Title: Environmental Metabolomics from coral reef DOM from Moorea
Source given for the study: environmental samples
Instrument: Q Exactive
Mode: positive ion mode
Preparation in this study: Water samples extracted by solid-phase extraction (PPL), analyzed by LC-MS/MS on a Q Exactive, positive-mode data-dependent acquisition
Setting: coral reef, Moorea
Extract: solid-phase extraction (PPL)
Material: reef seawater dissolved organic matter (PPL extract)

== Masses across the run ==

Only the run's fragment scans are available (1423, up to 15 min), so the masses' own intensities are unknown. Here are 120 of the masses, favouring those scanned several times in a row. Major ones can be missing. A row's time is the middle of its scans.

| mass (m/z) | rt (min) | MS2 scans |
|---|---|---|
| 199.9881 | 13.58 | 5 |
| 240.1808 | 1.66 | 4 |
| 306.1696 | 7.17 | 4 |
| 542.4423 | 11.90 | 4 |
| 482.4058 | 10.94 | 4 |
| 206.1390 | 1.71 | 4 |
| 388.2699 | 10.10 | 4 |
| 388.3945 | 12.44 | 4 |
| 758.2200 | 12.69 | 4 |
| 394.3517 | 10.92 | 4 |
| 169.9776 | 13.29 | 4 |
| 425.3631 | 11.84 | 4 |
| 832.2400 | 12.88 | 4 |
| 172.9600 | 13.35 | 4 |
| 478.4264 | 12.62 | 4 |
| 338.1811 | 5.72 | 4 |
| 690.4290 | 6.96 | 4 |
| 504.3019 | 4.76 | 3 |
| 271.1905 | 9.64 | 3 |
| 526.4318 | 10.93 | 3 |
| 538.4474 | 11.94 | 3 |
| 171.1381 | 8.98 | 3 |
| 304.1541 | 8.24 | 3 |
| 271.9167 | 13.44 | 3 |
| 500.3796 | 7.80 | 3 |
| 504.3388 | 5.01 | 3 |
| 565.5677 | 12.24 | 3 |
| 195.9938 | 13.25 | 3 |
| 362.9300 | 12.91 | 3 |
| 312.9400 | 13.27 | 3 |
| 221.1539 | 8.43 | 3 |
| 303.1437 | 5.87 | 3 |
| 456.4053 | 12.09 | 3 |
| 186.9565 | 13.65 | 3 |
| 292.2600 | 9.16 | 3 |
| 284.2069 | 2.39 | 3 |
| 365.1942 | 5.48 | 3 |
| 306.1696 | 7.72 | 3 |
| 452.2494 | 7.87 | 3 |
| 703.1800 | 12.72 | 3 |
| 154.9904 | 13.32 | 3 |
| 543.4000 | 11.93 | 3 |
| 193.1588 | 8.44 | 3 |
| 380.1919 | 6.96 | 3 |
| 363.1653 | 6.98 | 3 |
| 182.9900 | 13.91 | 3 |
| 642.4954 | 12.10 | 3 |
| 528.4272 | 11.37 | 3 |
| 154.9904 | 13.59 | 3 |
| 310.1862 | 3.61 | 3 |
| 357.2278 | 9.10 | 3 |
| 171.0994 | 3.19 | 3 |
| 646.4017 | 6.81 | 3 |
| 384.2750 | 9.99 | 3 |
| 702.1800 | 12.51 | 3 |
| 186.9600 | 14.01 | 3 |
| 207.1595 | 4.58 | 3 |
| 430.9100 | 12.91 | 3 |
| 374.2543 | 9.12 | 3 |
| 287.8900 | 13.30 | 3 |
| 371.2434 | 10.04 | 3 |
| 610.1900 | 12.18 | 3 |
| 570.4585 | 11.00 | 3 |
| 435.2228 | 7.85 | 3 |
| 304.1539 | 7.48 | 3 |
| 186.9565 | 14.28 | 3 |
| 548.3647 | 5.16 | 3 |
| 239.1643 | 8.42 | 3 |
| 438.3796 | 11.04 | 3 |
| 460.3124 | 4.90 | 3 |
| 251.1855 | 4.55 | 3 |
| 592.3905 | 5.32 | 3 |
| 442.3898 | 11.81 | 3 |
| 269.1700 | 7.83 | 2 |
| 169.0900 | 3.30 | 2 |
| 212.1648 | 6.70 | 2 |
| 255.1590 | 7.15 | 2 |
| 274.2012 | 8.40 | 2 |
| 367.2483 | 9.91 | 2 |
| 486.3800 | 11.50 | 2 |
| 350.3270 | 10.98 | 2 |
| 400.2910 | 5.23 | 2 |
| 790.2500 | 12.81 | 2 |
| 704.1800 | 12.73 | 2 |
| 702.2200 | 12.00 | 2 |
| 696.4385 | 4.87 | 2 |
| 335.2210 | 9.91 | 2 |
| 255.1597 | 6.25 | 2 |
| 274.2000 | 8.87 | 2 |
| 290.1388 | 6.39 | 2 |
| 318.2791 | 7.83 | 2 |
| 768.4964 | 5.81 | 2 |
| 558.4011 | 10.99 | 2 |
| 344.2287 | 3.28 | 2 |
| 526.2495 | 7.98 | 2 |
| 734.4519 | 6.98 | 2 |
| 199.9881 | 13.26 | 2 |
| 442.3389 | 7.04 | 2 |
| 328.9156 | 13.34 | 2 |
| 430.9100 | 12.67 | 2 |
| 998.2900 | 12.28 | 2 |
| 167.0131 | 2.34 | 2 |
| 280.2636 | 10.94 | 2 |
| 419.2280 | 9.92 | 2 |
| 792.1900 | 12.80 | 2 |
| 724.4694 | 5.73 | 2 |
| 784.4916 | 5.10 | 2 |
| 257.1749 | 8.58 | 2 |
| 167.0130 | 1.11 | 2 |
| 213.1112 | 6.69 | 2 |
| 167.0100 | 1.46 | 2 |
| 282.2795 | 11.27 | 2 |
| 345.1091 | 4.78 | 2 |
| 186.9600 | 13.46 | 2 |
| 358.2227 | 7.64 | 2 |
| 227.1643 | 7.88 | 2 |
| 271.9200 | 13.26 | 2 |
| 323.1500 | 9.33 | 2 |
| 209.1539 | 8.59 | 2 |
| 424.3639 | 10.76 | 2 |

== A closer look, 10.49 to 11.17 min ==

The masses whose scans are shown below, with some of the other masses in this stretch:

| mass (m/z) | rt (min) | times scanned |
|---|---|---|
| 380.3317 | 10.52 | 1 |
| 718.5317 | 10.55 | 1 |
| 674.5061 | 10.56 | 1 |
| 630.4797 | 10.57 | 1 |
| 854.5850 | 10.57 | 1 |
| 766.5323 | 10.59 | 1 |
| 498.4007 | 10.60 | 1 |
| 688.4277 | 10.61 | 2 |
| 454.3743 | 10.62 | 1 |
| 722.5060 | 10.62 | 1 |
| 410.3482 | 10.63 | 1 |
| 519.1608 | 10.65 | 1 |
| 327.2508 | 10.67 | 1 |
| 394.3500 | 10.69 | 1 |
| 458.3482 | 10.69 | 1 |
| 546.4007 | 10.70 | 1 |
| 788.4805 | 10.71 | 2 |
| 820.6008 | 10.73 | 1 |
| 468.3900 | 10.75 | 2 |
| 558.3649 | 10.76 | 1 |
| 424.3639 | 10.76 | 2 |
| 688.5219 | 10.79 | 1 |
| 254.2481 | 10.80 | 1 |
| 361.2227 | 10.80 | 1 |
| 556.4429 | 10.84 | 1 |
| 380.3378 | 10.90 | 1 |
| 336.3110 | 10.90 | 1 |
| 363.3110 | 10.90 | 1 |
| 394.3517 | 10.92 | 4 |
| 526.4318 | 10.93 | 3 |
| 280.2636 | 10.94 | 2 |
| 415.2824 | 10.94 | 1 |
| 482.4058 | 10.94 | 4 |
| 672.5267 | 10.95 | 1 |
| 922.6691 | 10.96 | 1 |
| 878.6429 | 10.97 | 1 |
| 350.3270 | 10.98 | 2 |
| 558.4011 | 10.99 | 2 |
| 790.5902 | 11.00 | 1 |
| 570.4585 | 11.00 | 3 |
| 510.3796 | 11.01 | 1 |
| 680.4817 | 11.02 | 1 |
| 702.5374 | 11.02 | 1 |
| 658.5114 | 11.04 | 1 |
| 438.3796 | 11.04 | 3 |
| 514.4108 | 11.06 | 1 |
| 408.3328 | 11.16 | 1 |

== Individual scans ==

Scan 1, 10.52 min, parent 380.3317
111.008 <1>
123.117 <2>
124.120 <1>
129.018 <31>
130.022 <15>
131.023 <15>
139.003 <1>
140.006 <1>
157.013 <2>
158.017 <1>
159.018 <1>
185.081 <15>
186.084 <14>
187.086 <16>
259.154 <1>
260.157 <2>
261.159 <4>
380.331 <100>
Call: Small ions: 157.013 C6H5O5+, 123.117 C9H15+. No formula scored well. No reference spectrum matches.

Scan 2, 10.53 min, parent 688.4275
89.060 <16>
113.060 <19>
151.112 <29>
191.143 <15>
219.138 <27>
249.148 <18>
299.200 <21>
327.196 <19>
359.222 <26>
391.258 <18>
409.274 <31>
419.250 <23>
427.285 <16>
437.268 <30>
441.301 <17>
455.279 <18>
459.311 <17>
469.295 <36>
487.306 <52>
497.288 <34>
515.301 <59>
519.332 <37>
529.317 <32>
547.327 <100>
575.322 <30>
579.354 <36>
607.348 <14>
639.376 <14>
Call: Small ions: 151.112 C10H15O+, 113.060 C6H9O2+, 89.060 C4H9O2+. Commonly read as 89.060 (polyethylene glycol unit), though other structures fit. No formula scored well. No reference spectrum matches.

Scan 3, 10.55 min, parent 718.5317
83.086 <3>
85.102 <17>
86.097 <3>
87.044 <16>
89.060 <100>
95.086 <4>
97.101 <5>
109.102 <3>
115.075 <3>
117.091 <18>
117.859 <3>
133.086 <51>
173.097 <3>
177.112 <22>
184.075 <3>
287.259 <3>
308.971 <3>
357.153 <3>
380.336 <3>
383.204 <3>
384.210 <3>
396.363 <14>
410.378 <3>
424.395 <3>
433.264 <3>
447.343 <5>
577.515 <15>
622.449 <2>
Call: [M+NH4]+ of C35H72O13; a weak lead is CCCCCCCCCCCOCCOCCOCCOCCOCCOCCOCCOCCOCCOCCOCCOCCO or something close to it. Likely class: Organooxygen compounds.
Chance of each structure for C35H72O13 [M+NH4]+: 0.28 CCCCCCCCCCCOCCOCCOCCOCCOCCOCCOCCOCCOCCOCCOCCOCCO; 0.72 other
Annotated peaks: 177.112 C8H17O4+; 133.086 C6H13O3+; 117.091 C6H13O2+; 97.101 C7H13+; 89.060 C4H9O2+; 87.044 C4H7O2+; 85.102 C6H13+

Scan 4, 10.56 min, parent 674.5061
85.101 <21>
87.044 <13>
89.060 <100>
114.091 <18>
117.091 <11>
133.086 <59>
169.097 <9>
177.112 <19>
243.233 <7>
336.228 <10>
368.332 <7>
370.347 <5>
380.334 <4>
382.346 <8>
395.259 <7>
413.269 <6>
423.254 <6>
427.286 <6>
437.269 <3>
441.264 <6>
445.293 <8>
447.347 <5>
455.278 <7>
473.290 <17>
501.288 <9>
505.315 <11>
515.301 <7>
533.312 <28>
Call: Ion C33H72NO12+, likely [M+NH4]+ of C33H68O12; structure open. Likely class: Organooxygen compounds.
Chance of each structure for C33H68O12 [M+NH4]+: 0.13 CCCCCCCCCCCOCCOCCOCCOCCOCCOCCOCCOCCOCCOCCOCCO; 0.87 other
Annotated peaks: 370.347 C26H44N+; 368.332 C26H42N+; 243.233 C15H31O2+; 177.112 C8H17O4+; 133.086 C6H13O3+; 117.091 C6H13O2+; 89.060 C4H9O2+; 87.044 C4H7O2+; 85.101 C6H13+

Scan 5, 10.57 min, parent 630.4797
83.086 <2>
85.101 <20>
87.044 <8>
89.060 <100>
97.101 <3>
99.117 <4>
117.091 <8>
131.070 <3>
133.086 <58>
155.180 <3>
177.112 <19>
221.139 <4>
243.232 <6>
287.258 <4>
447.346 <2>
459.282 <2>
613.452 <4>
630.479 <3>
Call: [M+NH4]+ of C31H64O11; a weak lead is CCCCCCCCCCCOCCOCCOCCOCCOCCOCCOCCOCCOCCOCCO or something close to it.
Annotated peaks: 630.479 C31H68NO11+ (precursor); 613.452 C31H65O11+ (loss of NH3); 243.232 C15H31O2+; 221.139 C10H21O5+; 177.112 C8H17O4+; 133.086 C6H13O3+; 117.091 C6H13O2+; 89.060 C4H9O2+; 87.044 C4H7O2+; 85.101 C6H13+

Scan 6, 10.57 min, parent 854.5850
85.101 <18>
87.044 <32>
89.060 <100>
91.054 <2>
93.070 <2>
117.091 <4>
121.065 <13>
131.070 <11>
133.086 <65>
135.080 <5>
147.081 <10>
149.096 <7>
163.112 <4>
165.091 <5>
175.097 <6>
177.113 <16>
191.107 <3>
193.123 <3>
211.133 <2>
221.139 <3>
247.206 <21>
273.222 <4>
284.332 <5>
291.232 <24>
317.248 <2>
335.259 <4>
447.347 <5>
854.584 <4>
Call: [M+NH4]+ of C43H80O15; a weak lead is CCCCCCCCCc1ccc(OCCOCCOCCOCCOCCOCCOCCOCCOCCOCCOCCOCCOCCOCCO)cc1 or something close to it.
Chance of each structure for C43H80O15 [M+NH4]+: 0.33 CCCCCCCCCc1ccc(OCCOCCOCCOCCOCCOCCOCCOCCOCCOCCOCCOCCOCCOCCO)cc1; 0.06 CCC(C)CCC(CC)c1ccc(OCCOCCOCCOCCOCCOCCOCCOCCOCCOCCOCCOCCOCCOCCO)cc1; 0.04 CCCCCCC(C)(C)c1ccc(OCCOCCOCCOCCOCCOCCOCCOCCOCCOCCOCCOCCOCCOCCO)cc1; 0.57 other
Annotated peaks: 854.584 C43H84NO15+ (precursor); 447.347 C28H47O4+; 291.232 C19H31O2+; 284.332 C19H42N+; 273.222 C19H29O+; 247.206 C17H27O+; 177.113 C8H17O4+; 175.097 C8H15O4+; 165.091 C10H13O2+; 149.096 C10H13O+; 147.081 C10H11O+; 135.080 C9H11O+; 133.086 C6H13O3+; 131.070 C6H11O3+; 121.065 C8H9O+; 89.060 C4H9O2+; 87.044 C4H7O2+; 85.101 C6H13+

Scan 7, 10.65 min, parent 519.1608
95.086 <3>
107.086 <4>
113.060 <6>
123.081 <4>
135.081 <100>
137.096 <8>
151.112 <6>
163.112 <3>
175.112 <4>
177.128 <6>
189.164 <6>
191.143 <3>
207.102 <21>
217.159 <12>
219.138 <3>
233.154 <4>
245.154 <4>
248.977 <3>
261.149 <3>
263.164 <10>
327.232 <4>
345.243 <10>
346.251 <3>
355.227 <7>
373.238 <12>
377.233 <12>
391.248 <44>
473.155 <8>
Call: Small ions: 151.112 C10H15O+, 137.096 C9H13O+, 135.081 C9H11O+, 113.060 C6H9O2+. No formula scored well. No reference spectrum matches.

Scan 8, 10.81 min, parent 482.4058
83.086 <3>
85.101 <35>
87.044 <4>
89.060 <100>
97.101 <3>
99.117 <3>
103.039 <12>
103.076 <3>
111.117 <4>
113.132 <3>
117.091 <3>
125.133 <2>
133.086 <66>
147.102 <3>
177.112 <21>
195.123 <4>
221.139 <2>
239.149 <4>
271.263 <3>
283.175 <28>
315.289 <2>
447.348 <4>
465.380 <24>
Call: Ion C25H56NO7+, likely [M+NH4]+ of C25H52O7; structure open. Likely class: Organooxygen compounds.
Annotated peaks: 465.380 C25H53O7+ (loss of NH3); 283.175 C12H27O7+; 111.117 C8H15+; 103.039 C4H7O3+; 87.044 C4H7O2+; 85.101 C6H13+

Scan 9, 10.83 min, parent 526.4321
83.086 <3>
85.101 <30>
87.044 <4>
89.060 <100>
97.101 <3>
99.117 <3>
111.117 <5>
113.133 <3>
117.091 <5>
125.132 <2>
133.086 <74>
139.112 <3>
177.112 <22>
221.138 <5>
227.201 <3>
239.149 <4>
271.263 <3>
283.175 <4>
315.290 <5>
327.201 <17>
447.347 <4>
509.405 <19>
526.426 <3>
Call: Ion C27H60NO8+, likely [M+NH4]+ of C27H56O8; structure open.
Chance of each structure for C27H56O8 [M+NH4]+: 0.19 CCCCCCCCCCCCCOCCOCCOCCOCCOCCOCCOCCO; 0.10 CCCCCCCCCCCC(C)OCCOCCOCCOCCOCCOCCOCCO (in silico); 0.71 other
Annotated peaks: 526.426 C27H60NO8+ (precursor); 509.405 C27H57O8+ (loss of NH3); 327.201 C14H31O8+; 117.091 C6H13O2+; 111.117 C8H15+; 85.101 C6H13+

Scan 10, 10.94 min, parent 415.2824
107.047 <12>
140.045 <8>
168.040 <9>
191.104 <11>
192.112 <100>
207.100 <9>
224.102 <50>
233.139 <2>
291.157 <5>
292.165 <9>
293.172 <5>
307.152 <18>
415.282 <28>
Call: Tentative composition C21H44KO5+. This ion alone may not settle the call. Much of the strong signal is not assigned to this ion.

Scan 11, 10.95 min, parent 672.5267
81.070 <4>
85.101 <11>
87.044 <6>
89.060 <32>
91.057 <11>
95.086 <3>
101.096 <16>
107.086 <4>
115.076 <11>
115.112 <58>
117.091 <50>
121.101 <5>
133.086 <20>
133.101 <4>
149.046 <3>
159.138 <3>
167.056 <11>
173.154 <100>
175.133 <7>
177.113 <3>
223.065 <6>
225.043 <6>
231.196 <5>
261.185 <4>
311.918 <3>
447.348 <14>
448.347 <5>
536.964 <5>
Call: Ion C34H74NO11+, likely [M+NH4]+ of C34H70O11; structure open.
Chance of each structure for C34H70O11 [M+NH4]+: 0.15 CCCCOC(C)COC(C)COC(C)COC(C)COC(C)COC(C)COC(C)COC(C)COC(C)COC(C)CO; 0.12 CCCCOCC(C)OCC(C)OCC(C)OCC(C)OCC(C)OCC(C)OCC(C)OCC(C)OCC(C)OCC(C)O (in silico); 0.73 other
Annotated peaks: 231.196 C13H27O3+; 175.133 C9H19O3+; 173.154 C10H21O2+; 167.056 C5H11O6+; 133.086 C6H13O3+; 121.101 C9H13+; 117.091 C6H13O2+; 115.112 C7H15O+; 115.076 C6H11O2+; 101.096 C6H13O+; 89.060 C4H9O2+; 87.044 C4H7O2+; 85.101 C6H13+; 81.070 C6H9+

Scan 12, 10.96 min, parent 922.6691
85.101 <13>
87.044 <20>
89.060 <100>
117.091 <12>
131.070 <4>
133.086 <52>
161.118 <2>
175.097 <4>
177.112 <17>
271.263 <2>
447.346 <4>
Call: Ion C45H96NO17+, likely [M+NH4]+ of C45H92O17; structure open. Likely class: Organooxygen compounds.
Chance of each structure for C45H92O17 [M+NH4]+: 0.41 CCCCCCCCCCCCCOCCOCCOCCOCCOCCOCCOCCOCCOCCOCCOCCOCCOCCOCCOCCOCCO; 0.03 CC(C)CCCCCCCCCCOCCOCCOCCOCCOCCOCCOCCOCCOCCOCCOCCOCCOCCOCCOCCOCCO; 0.56 other
Annotated peaks: 447.346 C28H47O4+; 177.112 C8H17O4+; 175.097 C8H15O4+; 133.086 C6H13O3+; 131.070 C6H11O3+; 117.091 C6H13O2+; 89.060 C4H9O2+; 87.044 C4H7O2+; 85.101 C6H13+

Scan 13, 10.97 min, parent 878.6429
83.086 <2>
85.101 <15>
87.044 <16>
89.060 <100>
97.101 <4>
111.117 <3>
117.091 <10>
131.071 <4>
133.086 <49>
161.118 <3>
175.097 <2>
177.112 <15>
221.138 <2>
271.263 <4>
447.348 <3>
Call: [M+NH4]+ of C43H88O16; a weak lead is CCCCCCCCCCCCCOCCOCCOCCOCCOCCOCCOCCOCCOCCOCCOCCOCCOCCOCCOCCO or something close to it. Likely class: Organooxygen compounds.
Chance of each structure for C43H88O16 [M+NH4]+: 0.14 CCCCCCCCCCCCCOCCOCCOCCOCCOCCOCCOCCOCCOCCOCCOCCOCCOCCOCCOCCO; 0.86 other
Annotated peaks: 177.112 C8H17O4+; 133.086 C6H13O3+; 131.071 C6H11O3+; 117.091 C6H13O2+; 89.060 C4H9O2+; 87.044 C4H7O2+; 85.101 C6H13+

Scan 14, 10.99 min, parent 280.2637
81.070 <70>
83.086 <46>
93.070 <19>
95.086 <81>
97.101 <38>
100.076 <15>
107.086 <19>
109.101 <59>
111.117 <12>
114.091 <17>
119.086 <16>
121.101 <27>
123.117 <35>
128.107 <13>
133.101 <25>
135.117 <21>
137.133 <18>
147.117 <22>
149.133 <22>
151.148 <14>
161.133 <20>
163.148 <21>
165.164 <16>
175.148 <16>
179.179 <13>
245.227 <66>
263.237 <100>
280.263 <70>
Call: Composition C18H34NO+; not identified further.
Annotated peaks: 280.263 C18H34NO+ (precursor); 263.237 C18H31O+ (loss of NH3); 245.227 C18H29+ (loss of H2O + NH3); 179.179 C13H23+; 165.164 C12H21+; 163.148 C12H19+; 151.148 C11H19+; 149.133 C11H17+; 147.117 C11H15+; 137.133 C10H17+; 135.117 C10H15+; 133.101 C10H13+; 128.107 C7H14NO+; 123.117 C9H15+; 121.101 C9H13+; 119.086 C9H11+; 114.091 C6H12NO+; 111.117 C8H15+; 109.101 C8H13+; 107.086 C8H11+; 100.076 C5H10NO+; 97.101 C7H13+; 95.086 C7H11+; 93.070 C7H9+; 83.086 C6H11+; 81.070 C6H9+

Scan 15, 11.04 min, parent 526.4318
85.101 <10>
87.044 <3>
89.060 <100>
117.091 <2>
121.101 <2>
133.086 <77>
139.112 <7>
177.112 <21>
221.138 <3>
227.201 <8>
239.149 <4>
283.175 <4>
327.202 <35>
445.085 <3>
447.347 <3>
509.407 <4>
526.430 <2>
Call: Ion C27H60NO8+, likely [M+NH4]+ of C27H56O8; structure open.
Chance of each structure for C27H56O8 [M+NH4]+: 0.19 CCCCCCCCCCCCCOCCOCCOCCOCCOCCOCCOCCO; 0.10 CCCCCCCCCCCC(C)OCCOCCOCCOCCOCCOCCOCCO (in silico); 0.71 other
Annotated peaks: 526.430 C27H60NO8+ (precursor); 327.202 C14H31O8+; 239.149 C10H23O6+; 227.201 C14H27O2+; 139.112 C9H15O+; 85.101 C6H13+

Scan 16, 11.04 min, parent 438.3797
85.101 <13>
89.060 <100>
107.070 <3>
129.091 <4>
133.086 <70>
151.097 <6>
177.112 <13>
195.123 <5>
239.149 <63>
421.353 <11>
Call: Ion C23H52NO6+, likely [M+NH4]+ of C23H48O6; structure open.
Annotated peaks: 421.353 C23H49O6+ (loss of NH3); 239.149 C10H23O6+; 195.123 C8H19O5+; 151.097 C6H15O4+; 85.101 C6H13+

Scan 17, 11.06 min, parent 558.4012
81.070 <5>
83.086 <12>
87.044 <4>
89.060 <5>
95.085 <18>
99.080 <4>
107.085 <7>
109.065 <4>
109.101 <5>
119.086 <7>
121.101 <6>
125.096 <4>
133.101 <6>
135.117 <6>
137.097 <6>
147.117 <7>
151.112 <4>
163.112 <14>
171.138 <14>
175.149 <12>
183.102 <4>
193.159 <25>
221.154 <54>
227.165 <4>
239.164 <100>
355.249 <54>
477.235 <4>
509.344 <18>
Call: Ion C30H56NO8+, likely [M+NH4]+ of C30H52O8; structure open.
Annotated peaks: 355.249 C20H35O5+; 239.164 C14H23O3+; 227.165 C13H23O3+; 221.154 C14H21O2+; 193.159 C13H21O+; 175.149 C13H19+; 171.138 C10H19O2+; 163.112 C11H15O+; 151.112 C10H15O+; 147.117 C11H15+; 137.097 C9H13O+; 135.117 C10H15+; 133.101 C10H13+; 121.101 C9H13+; 119.086 C9H11+; 109.101 C8H13+; 107.085 C8H11+; 95.085 C7H11+; 83.086 C6H11+; 81.070 C6H9+

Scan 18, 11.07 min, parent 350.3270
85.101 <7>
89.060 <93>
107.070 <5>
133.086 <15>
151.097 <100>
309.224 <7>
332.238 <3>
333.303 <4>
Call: Ion C19H44NO4+, likely [M+NH4]+ of C19H40O4; structure open.
Chance of each structure for C19H40O4 [M+NH4]+: 0.50 2-[2-(2-tridecoxyethoxy)ethoxy]ethanol, CCCCCCCCCCCCCOCCOCCOCCO; 0.09 2-[2-(2-tridecan-2-yloxyethoxy)ethoxy]ethanol, CCCCCCCCCCCC(C)OCCOCCOCCO; 0.41 other
Annotated peaks: 151.097 C6H15O4+; 107.070 C4H11O3+; 85.101 C6H13+

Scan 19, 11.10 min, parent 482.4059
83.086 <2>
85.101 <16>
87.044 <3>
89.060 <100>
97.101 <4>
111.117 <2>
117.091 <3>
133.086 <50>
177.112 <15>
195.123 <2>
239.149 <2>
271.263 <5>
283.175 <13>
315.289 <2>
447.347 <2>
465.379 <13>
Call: Ion C25H56NO7+, likely [M+NH4]+ of C25H52O7; structure open. Likely class: Organooxygen compounds.
Annotated peaks: 465.379 C25H53O7+ (loss of NH3); 283.175 C12H27O7+; 85.101 C6H13+

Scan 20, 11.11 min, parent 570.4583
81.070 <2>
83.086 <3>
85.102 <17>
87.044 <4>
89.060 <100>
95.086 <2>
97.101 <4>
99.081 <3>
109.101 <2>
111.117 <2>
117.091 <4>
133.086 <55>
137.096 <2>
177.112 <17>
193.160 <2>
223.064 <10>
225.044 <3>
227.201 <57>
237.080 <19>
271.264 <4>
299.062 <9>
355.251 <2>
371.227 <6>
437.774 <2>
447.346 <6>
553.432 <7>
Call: Ion C29H64NO9+, likely [M+NH4]+ of C29H60O9; structure open.
Annotated peaks: 553.432 C29H61O9+ (loss of NH3); 371.227 C16H35O9+; 227.201 C14H27O2+; 177.112 C8H17O4+; 133.086 C6H13O3+; 89.060 C4H9O2+; 85.102 C6H13+

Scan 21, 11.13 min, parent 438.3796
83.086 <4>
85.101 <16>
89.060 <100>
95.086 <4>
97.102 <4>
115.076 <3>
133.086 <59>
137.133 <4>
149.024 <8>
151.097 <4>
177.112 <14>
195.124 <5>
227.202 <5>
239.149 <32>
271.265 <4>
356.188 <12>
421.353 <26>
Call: Ion C23H52NO6+, likely [M+NH4]+ of C23H48O6; structure open.
Annotated peaks: 421.353 C23H49O6+ (loss of NH3); 239.149 C10H23O6+; 195.124 C8H19O5+; 85.101 C6H13+

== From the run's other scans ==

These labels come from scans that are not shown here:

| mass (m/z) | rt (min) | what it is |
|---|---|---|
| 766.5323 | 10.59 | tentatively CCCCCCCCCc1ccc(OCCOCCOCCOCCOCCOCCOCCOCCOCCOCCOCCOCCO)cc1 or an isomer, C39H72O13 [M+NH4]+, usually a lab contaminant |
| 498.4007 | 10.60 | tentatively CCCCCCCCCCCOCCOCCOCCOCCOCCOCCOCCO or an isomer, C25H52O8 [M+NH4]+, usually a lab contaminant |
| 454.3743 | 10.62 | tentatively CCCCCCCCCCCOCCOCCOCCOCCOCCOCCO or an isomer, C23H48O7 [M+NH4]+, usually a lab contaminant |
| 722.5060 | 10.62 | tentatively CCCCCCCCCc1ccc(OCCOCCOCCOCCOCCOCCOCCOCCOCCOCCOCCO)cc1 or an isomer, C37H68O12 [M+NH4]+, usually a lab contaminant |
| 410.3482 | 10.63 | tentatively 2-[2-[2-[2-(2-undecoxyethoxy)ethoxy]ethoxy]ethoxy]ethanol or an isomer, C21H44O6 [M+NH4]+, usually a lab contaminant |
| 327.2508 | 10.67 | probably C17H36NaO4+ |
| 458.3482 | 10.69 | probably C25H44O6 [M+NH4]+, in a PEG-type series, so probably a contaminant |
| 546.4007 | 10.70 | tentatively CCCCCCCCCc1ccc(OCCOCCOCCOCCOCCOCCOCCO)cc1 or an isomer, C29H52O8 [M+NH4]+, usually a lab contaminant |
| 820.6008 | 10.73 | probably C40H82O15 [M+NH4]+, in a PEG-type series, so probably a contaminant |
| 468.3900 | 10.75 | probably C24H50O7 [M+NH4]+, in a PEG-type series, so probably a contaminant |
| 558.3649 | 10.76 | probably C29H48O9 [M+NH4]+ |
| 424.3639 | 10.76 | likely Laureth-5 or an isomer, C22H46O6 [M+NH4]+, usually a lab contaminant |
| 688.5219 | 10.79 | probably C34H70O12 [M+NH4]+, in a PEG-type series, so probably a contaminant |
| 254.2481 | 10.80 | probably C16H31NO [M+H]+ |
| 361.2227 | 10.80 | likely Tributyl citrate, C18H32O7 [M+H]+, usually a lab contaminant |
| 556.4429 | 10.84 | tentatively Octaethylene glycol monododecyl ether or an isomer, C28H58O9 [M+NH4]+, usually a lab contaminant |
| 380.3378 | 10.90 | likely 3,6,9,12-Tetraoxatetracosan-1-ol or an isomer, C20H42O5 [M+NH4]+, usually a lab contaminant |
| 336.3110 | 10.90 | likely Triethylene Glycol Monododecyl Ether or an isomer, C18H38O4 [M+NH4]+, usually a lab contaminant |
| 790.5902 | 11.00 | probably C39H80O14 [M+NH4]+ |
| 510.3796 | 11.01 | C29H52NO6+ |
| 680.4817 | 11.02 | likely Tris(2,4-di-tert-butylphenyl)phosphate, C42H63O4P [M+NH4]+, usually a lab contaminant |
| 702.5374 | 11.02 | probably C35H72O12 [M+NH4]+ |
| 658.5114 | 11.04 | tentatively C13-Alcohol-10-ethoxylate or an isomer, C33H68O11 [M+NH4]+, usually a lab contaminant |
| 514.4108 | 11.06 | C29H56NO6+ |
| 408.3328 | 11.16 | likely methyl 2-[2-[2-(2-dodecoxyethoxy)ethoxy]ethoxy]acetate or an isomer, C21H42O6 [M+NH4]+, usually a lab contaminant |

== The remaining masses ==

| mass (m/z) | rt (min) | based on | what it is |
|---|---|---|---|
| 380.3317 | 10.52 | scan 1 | unassigned |
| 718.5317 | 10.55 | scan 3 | tentatively CCCCCCCCCCCOCCOCCOCCOCCOCCOCCOCCOCCOCCOCCOCCOCCO or an isomer, C35H72O13 [M+NH4]+, usually a lab contaminant |
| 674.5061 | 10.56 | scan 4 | probably C33H68O12 [M+NH4]+, in a PEG-type series, so probably a contaminant |
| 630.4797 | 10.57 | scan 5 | tentatively CCCCCCCCCCCOCCOCCOCCOCCOCCOCCOCCOCCOCCOCCO or an isomer, C31H64O11 [M+NH4]+, usually a lab contaminant |
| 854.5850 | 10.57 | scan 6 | tentatively CCCCCCCCCc1ccc(OCCOCCOCCOCCOCCOCCOCCOCCOCCOCCOCCOCCOCCOCCO)cc1 or an isomer, C43H80O15 [M+NH4]+, usually a lab contaminant |
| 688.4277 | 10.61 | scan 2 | unassigned |
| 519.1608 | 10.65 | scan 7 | unassigned |
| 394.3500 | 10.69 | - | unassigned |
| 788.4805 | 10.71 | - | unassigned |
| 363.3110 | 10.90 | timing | probably [M+H]+ of the molecule that gives 380.3378 (likely 3,6,9,12-Tetraoxatetracosan-1-ol or an isomer), usually a lab contaminant |
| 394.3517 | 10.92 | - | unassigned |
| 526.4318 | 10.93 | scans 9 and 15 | probably C27H56O8 [M+NH4]+ |
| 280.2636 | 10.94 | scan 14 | C18H34NO+ |
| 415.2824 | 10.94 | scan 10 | tentatively C21H44KO5+ (the spectrum may be mixed) |
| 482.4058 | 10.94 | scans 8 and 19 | probably C25H52O7 [M+NH4]+ |
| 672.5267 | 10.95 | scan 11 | probably C34H70O11 [M+NH4]+, in a PEG-type series, so probably a contaminant |
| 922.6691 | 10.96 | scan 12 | probably C45H92O17 [M+NH4]+ |
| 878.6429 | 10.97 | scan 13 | tentatively CCCCCCCCCCCCCOCCOCCOCCOCCOCCOCCOCCOCCOCCOCCOCCOCCOCCOCCOCCO or an isomer, C43H88O16 [M+NH4]+, usually a lab contaminant |
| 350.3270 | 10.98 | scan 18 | probably C19H40O4 [M+NH4]+ |
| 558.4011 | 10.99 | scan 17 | probably C30H52O8 [M+NH4]+ |
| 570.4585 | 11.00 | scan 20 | probably C29H60O9 [M+NH4]+ |
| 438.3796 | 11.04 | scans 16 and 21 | probably C23H48O6 [M+NH4]+ |

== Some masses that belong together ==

- At 10.90 min, 2 masses probably come from one molecule, likely 3,6,9,12-Tetraoxatetracosan-1-ol or an isomer (C20H42O5), usually a lab contaminant: 380.3378 [M+NH4]+ and 363.3110 [M+H]+.